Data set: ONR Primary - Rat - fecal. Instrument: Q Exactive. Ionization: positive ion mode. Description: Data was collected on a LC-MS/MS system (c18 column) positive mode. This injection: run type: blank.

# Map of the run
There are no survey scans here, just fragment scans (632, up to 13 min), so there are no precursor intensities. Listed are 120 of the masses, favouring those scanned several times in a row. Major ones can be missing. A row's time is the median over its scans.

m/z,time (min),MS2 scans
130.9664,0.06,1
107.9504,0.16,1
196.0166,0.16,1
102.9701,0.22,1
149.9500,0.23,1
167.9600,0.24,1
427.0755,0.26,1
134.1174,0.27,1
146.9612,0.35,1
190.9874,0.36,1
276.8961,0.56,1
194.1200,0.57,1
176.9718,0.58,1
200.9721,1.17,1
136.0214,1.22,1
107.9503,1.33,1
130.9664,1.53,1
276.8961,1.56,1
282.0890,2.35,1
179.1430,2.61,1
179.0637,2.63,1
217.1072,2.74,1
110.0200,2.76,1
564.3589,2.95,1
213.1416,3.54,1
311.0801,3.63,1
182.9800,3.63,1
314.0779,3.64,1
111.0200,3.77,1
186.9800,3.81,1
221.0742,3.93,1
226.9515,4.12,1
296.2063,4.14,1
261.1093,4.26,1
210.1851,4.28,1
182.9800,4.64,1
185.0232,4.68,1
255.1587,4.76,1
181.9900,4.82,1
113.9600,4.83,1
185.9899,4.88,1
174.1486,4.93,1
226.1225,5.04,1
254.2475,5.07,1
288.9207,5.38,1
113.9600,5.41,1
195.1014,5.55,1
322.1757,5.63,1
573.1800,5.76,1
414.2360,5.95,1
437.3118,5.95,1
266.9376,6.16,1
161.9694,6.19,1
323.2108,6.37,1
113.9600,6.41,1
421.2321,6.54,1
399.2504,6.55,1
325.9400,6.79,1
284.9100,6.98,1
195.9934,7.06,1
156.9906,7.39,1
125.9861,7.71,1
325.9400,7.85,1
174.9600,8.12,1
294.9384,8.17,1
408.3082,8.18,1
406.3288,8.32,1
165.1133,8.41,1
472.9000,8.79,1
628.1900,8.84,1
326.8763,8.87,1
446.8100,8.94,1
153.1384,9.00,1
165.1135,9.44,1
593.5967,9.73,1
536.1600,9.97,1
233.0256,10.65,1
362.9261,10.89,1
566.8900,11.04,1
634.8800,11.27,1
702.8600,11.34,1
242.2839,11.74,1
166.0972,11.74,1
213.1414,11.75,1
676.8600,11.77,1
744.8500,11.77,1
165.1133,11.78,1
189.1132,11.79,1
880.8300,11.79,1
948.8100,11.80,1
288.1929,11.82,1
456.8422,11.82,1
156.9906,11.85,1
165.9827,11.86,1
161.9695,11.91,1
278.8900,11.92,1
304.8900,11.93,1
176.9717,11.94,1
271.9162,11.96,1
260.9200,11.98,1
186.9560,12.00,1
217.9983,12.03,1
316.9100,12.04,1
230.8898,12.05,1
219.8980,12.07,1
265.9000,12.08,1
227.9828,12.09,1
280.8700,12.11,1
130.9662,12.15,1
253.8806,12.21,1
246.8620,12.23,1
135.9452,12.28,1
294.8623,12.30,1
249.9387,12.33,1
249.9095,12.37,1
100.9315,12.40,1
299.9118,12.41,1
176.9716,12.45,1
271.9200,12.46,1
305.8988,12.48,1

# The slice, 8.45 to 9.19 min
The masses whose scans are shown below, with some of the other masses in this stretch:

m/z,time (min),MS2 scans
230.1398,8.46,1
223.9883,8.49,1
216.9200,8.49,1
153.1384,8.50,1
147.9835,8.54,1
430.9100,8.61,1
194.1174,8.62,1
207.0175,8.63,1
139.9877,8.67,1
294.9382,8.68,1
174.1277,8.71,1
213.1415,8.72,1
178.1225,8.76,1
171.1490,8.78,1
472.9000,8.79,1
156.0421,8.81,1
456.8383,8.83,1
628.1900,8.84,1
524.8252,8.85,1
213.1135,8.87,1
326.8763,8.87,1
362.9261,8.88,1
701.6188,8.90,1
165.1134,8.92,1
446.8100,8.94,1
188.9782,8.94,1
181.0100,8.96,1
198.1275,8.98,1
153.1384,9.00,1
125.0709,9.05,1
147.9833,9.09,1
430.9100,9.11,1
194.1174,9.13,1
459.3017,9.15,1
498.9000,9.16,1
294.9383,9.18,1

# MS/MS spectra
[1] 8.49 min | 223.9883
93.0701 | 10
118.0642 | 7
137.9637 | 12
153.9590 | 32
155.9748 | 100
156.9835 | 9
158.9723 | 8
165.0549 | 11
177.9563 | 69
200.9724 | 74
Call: Reads as inorganic or metal-containing ion. (p = 0.80)

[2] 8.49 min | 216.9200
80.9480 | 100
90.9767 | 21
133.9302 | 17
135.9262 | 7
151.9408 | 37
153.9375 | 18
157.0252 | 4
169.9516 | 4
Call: Reads as inorganic or metal-containing ion. (p = 0.80)

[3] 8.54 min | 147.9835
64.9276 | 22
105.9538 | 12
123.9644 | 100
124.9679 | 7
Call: Reads as inorganic or metal-containing ion. (p = 0.80)

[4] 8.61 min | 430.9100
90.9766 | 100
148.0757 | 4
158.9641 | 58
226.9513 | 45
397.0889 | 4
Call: Reads as salt cluster ion. (p = 0.80)

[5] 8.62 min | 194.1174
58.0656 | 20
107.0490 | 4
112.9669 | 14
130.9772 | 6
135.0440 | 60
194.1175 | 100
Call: Tentatively (4-carboxyphenyl)methyl-trimethylazanium, C[N+](C)(C)Cc1ccc(C(=O)O)cc1 or a related isomer (C11H16NO2, [M]+). (p = 0.52).
Structure candidates for C11H16NO2 [M]+, most likely first:
- (4-carboxyphenyl)methyl-trimethylazanium, C[N+](C)(C)Cc1ccc(C(=O)O)cc1, p=0.34
- (3-carboxyphenyl)methyl-trimethylazanium, C[N+](C)(C)Cc1cccc(C(=O)O)c1, p=0.06
- none of these, p=0.60
Fragment ions:
- 194.1175 precursor
- 135.0440 C8H7O2+
- 107.0490 C7H7O+
- 58.0656 C3H8N+

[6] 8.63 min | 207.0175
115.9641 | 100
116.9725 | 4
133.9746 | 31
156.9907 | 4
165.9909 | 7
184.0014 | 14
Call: Reads as inorganic or metal-containing ion. (p = 0.80)

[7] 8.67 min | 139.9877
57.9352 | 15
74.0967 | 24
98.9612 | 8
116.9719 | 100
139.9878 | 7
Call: Reads as inorganic or metal-containing ion. This scan alone may not settle the call. (p = 0.77)

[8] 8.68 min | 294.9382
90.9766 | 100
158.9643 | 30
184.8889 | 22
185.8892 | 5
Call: Reads as salt cluster ion. (p = 0.80)

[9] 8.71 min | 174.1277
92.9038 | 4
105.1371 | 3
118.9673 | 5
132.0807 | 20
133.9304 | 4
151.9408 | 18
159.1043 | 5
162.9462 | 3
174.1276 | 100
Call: Ion C12H16N+, likely [M+H]+ of C12H15N; structure open.

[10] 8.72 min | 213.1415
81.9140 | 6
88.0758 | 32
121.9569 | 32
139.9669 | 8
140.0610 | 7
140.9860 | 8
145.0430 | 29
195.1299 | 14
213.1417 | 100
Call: Reads as inorganic or metal-containing ion. This scan alone may not settle the call. (p = 0.78)

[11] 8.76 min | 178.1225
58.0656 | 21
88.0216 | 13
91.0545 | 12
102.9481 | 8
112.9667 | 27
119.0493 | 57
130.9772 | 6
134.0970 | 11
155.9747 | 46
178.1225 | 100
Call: Ion formula C11H16NO+; adduct and structure open.

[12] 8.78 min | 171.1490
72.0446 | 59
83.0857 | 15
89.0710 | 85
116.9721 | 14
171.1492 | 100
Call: Tentatively 3-Cyclohexyl-1,1-dimethylurea, CN(C)C(=O)NC1CCCCC1 (C9H18N2O, [M+H]+). (p = 0.58).
Structure candidates for C9H18N2O [M+H]+, most likely first:
- 3-Cyclohexyl-1,1-dimethylurea, CN(C)C(=O)NC1CCCCC1, p=0.58
- none of these, p=0.42
Fragment ions:
- 171.1492 precursor
- 89.0710 C3H9N2O+
- 83.0857 C6H11+
- 72.0446 C3H6NO+

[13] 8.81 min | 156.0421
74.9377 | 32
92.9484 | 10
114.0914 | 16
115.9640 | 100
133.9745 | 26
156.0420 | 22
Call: Reads as inorganic or metal-containing ion. (p = 0.80)

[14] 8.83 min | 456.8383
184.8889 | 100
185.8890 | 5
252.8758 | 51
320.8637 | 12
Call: Reads as inorganic or metal-containing ion. (p = 0.80)

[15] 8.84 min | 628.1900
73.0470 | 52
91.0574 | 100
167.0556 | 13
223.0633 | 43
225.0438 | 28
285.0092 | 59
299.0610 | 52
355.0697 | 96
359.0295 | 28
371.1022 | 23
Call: Reads as siloxane background ion. (p = 0.95)

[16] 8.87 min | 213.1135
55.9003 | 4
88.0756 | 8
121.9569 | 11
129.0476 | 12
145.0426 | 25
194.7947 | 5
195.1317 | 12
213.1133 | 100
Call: Tentative composition C12H13N4+. Another ion of the same compound would help confirm this.

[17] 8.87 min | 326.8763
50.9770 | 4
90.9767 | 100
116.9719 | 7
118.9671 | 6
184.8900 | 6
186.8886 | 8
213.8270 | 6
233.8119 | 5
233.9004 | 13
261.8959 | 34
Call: Reads as inorganic or metal-containing ion. (p = 0.80)

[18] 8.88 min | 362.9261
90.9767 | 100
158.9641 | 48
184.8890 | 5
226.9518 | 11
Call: Reads as salt cluster ion. (p = 0.80)

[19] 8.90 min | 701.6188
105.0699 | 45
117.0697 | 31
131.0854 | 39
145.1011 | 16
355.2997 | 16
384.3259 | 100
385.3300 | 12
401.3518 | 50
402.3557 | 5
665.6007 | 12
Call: Tentatively CCCCCCC(O)CCCCCCCCCCC(=O)NCc1cccc(CNC(=O)CCCCCCCCCCC(O)CCCCCC)c1 or a related isomer (C44H80N2O4, [M+H]+). (p = 0.53).
Fragment ions:
- 665.6007 C44H77N2O2+
- 401.3518 C26H45N2O+
- 384.3259 C26H42NO+
- 355.2997 C25H39O+
- 145.1011 C11H13+
- 131.0854 C10H11+
- 117.0697 C9H9+
- 105.0699 C8H9+

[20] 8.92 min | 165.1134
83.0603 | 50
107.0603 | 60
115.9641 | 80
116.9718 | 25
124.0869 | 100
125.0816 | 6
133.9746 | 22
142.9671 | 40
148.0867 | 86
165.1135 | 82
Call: Tentative composition C8H13N4+. (p = 0.88).
Fragment ions:
- 165.1135 precursor
- 148.0867 C8H10N3+
- 125.0816 C5H9N4+
- 124.0869 C6H10N3+
- 107.0603 C6H7N2+
- 83.0603 C4H7N2+

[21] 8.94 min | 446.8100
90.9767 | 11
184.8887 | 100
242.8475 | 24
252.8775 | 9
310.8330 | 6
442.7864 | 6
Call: Reads as inorganic or metal-containing ion. (p = 0.80)

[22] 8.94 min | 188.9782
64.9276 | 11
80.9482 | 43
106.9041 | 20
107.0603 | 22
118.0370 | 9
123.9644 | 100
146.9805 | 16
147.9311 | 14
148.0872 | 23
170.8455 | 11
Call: Reads as inorganic or metal-containing ion. (p = 0.80)

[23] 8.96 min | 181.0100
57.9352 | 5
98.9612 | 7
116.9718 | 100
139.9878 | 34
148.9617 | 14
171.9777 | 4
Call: Reads as inorganic or metal-containing ion. (p = 0.80)

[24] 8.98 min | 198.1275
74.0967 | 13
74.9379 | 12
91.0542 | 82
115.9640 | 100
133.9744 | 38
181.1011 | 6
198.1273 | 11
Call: Ion formula C14H16N+; adduct and structure open. Much of the strong signal is not assigned to this ion.

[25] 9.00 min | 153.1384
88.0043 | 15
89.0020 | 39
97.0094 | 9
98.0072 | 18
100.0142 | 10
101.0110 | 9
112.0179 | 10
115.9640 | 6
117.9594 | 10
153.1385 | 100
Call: Ion formula C9H17N2+; adduct and structure open. Another ion of the same compound would help confirm this.

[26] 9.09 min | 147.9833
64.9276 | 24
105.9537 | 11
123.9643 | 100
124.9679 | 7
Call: Reads as inorganic or metal-containing ion. (p = 0.80)

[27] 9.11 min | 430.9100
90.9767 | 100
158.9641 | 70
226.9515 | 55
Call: Reads as salt cluster ion. (p = 0.80)

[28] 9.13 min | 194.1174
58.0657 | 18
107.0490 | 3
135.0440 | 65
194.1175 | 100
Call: Tentatively (4-carboxyphenyl)methyl-trimethylazanium, C[N+](C)(C)Cc1ccc(C(=O)O)cc1 or a related isomer (C11H16NO2, [M]+). (p = 0.52).
Structure candidates for C11H16NO2 [M]+, most likely first:
- (4-carboxyphenyl)methyl-trimethylazanium, C[N+](C)(C)Cc1ccc(C(=O)O)cc1, p=0.35
- (3-carboxyphenyl)methyl-trimethylazanium, C[N+](C)(C)Cc1cccc(C(=O)O)c1, p=0.06
- none of these, p=0.59
Fragment ions:
- 194.1175 precursor
- 135.0440 C8H7O2+
- 107.0490 C7H7O+
- 58.0657 C3H8N+

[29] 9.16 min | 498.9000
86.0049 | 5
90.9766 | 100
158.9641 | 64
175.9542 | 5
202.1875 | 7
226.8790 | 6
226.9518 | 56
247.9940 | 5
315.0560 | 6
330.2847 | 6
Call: Reads as salt cluster ion. (p = 0.96)

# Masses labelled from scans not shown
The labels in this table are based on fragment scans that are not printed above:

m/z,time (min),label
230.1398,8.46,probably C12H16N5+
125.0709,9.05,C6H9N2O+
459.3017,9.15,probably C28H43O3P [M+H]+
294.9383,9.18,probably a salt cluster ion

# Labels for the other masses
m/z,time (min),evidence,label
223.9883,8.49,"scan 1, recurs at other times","probably an inorganic or metal-containing ion (perhaps background, or a peak's tail)"
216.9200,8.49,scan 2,probably an inorganic or metal-containing ion
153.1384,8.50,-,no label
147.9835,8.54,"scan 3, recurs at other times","probably an inorganic or metal-containing ion (perhaps background, or a peak's tail)"
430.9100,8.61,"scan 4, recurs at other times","probably a salt cluster ion (perhaps background, or a peak's tail)"
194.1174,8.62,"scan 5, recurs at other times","tentatively (4-carboxyphenyl)methyl-trimethylazanium or an isomer, C11H16NO2 [M]+, usually a lab contaminant (perhaps background, or a peak's tail)"
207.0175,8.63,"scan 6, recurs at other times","probably an inorganic or metal-containing ion (perhaps background, or a peak's tail)"
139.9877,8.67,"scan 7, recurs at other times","probably an inorganic or metal-containing ion (perhaps background, or a peak's tail)"
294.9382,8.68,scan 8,probably a salt cluster ion
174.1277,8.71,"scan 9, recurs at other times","probably C12H15N [M+H]+ (perhaps background, or a peak's tail)"
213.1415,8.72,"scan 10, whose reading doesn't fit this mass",no label
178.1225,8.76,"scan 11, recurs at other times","probably C11H16NO+ (perhaps background, or a peak's tail)"
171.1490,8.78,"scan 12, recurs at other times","tentatively 3-Cyclohexyl-1,1-dimethylurea, C9H18N2O [M+H]+ (perhaps background, or a peak's tail)"
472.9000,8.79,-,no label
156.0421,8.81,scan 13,probably an inorganic or metal-containing ion
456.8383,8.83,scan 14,probably an inorganic or metal-containing ion
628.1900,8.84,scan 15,probably a siloxane background ion
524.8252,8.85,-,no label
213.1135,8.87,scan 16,tentatively C12H13N4+
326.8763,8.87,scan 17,probably an inorganic or metal-containing ion
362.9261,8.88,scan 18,probably a salt cluster ion
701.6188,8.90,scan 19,"tentatively CCCCCCC(O)CCCCCCCCCCC(=O)NCc1cccc(CNC(=O)CCCCCCCCCCC(O)CCCCCC)c1 or an isomer, C44H80N2O4 [M+H]+, usually a lab contaminant"
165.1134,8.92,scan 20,tentatively C8H13N4+
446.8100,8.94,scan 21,probably an inorganic or metal-containing ion
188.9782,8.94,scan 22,probably an inorganic or metal-containing ion
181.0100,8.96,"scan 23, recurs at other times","probably an inorganic or metal-containing ion (perhaps background, or a peak's tail)"
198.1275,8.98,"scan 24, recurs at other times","probably C14H16N+ (the spectrum may be mixed) (perhaps background, or a peak's tail)"
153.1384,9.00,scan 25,probably C9H17N2+
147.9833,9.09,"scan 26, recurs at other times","probably an inorganic or metal-containing ion (perhaps background, or a peak's tail)"
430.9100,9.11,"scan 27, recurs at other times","probably a salt cluster ion (perhaps background, or a peak's tail)"
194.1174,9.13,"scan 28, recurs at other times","tentatively (4-carboxyphenyl)methyl-trimethylazanium or an isomer, C11H16NO2 [M]+, usually a lab contaminant (perhaps background, or a peak's tail)"
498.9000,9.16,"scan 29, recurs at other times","probably a salt cluster ion (perhaps background, or a peak's tail)"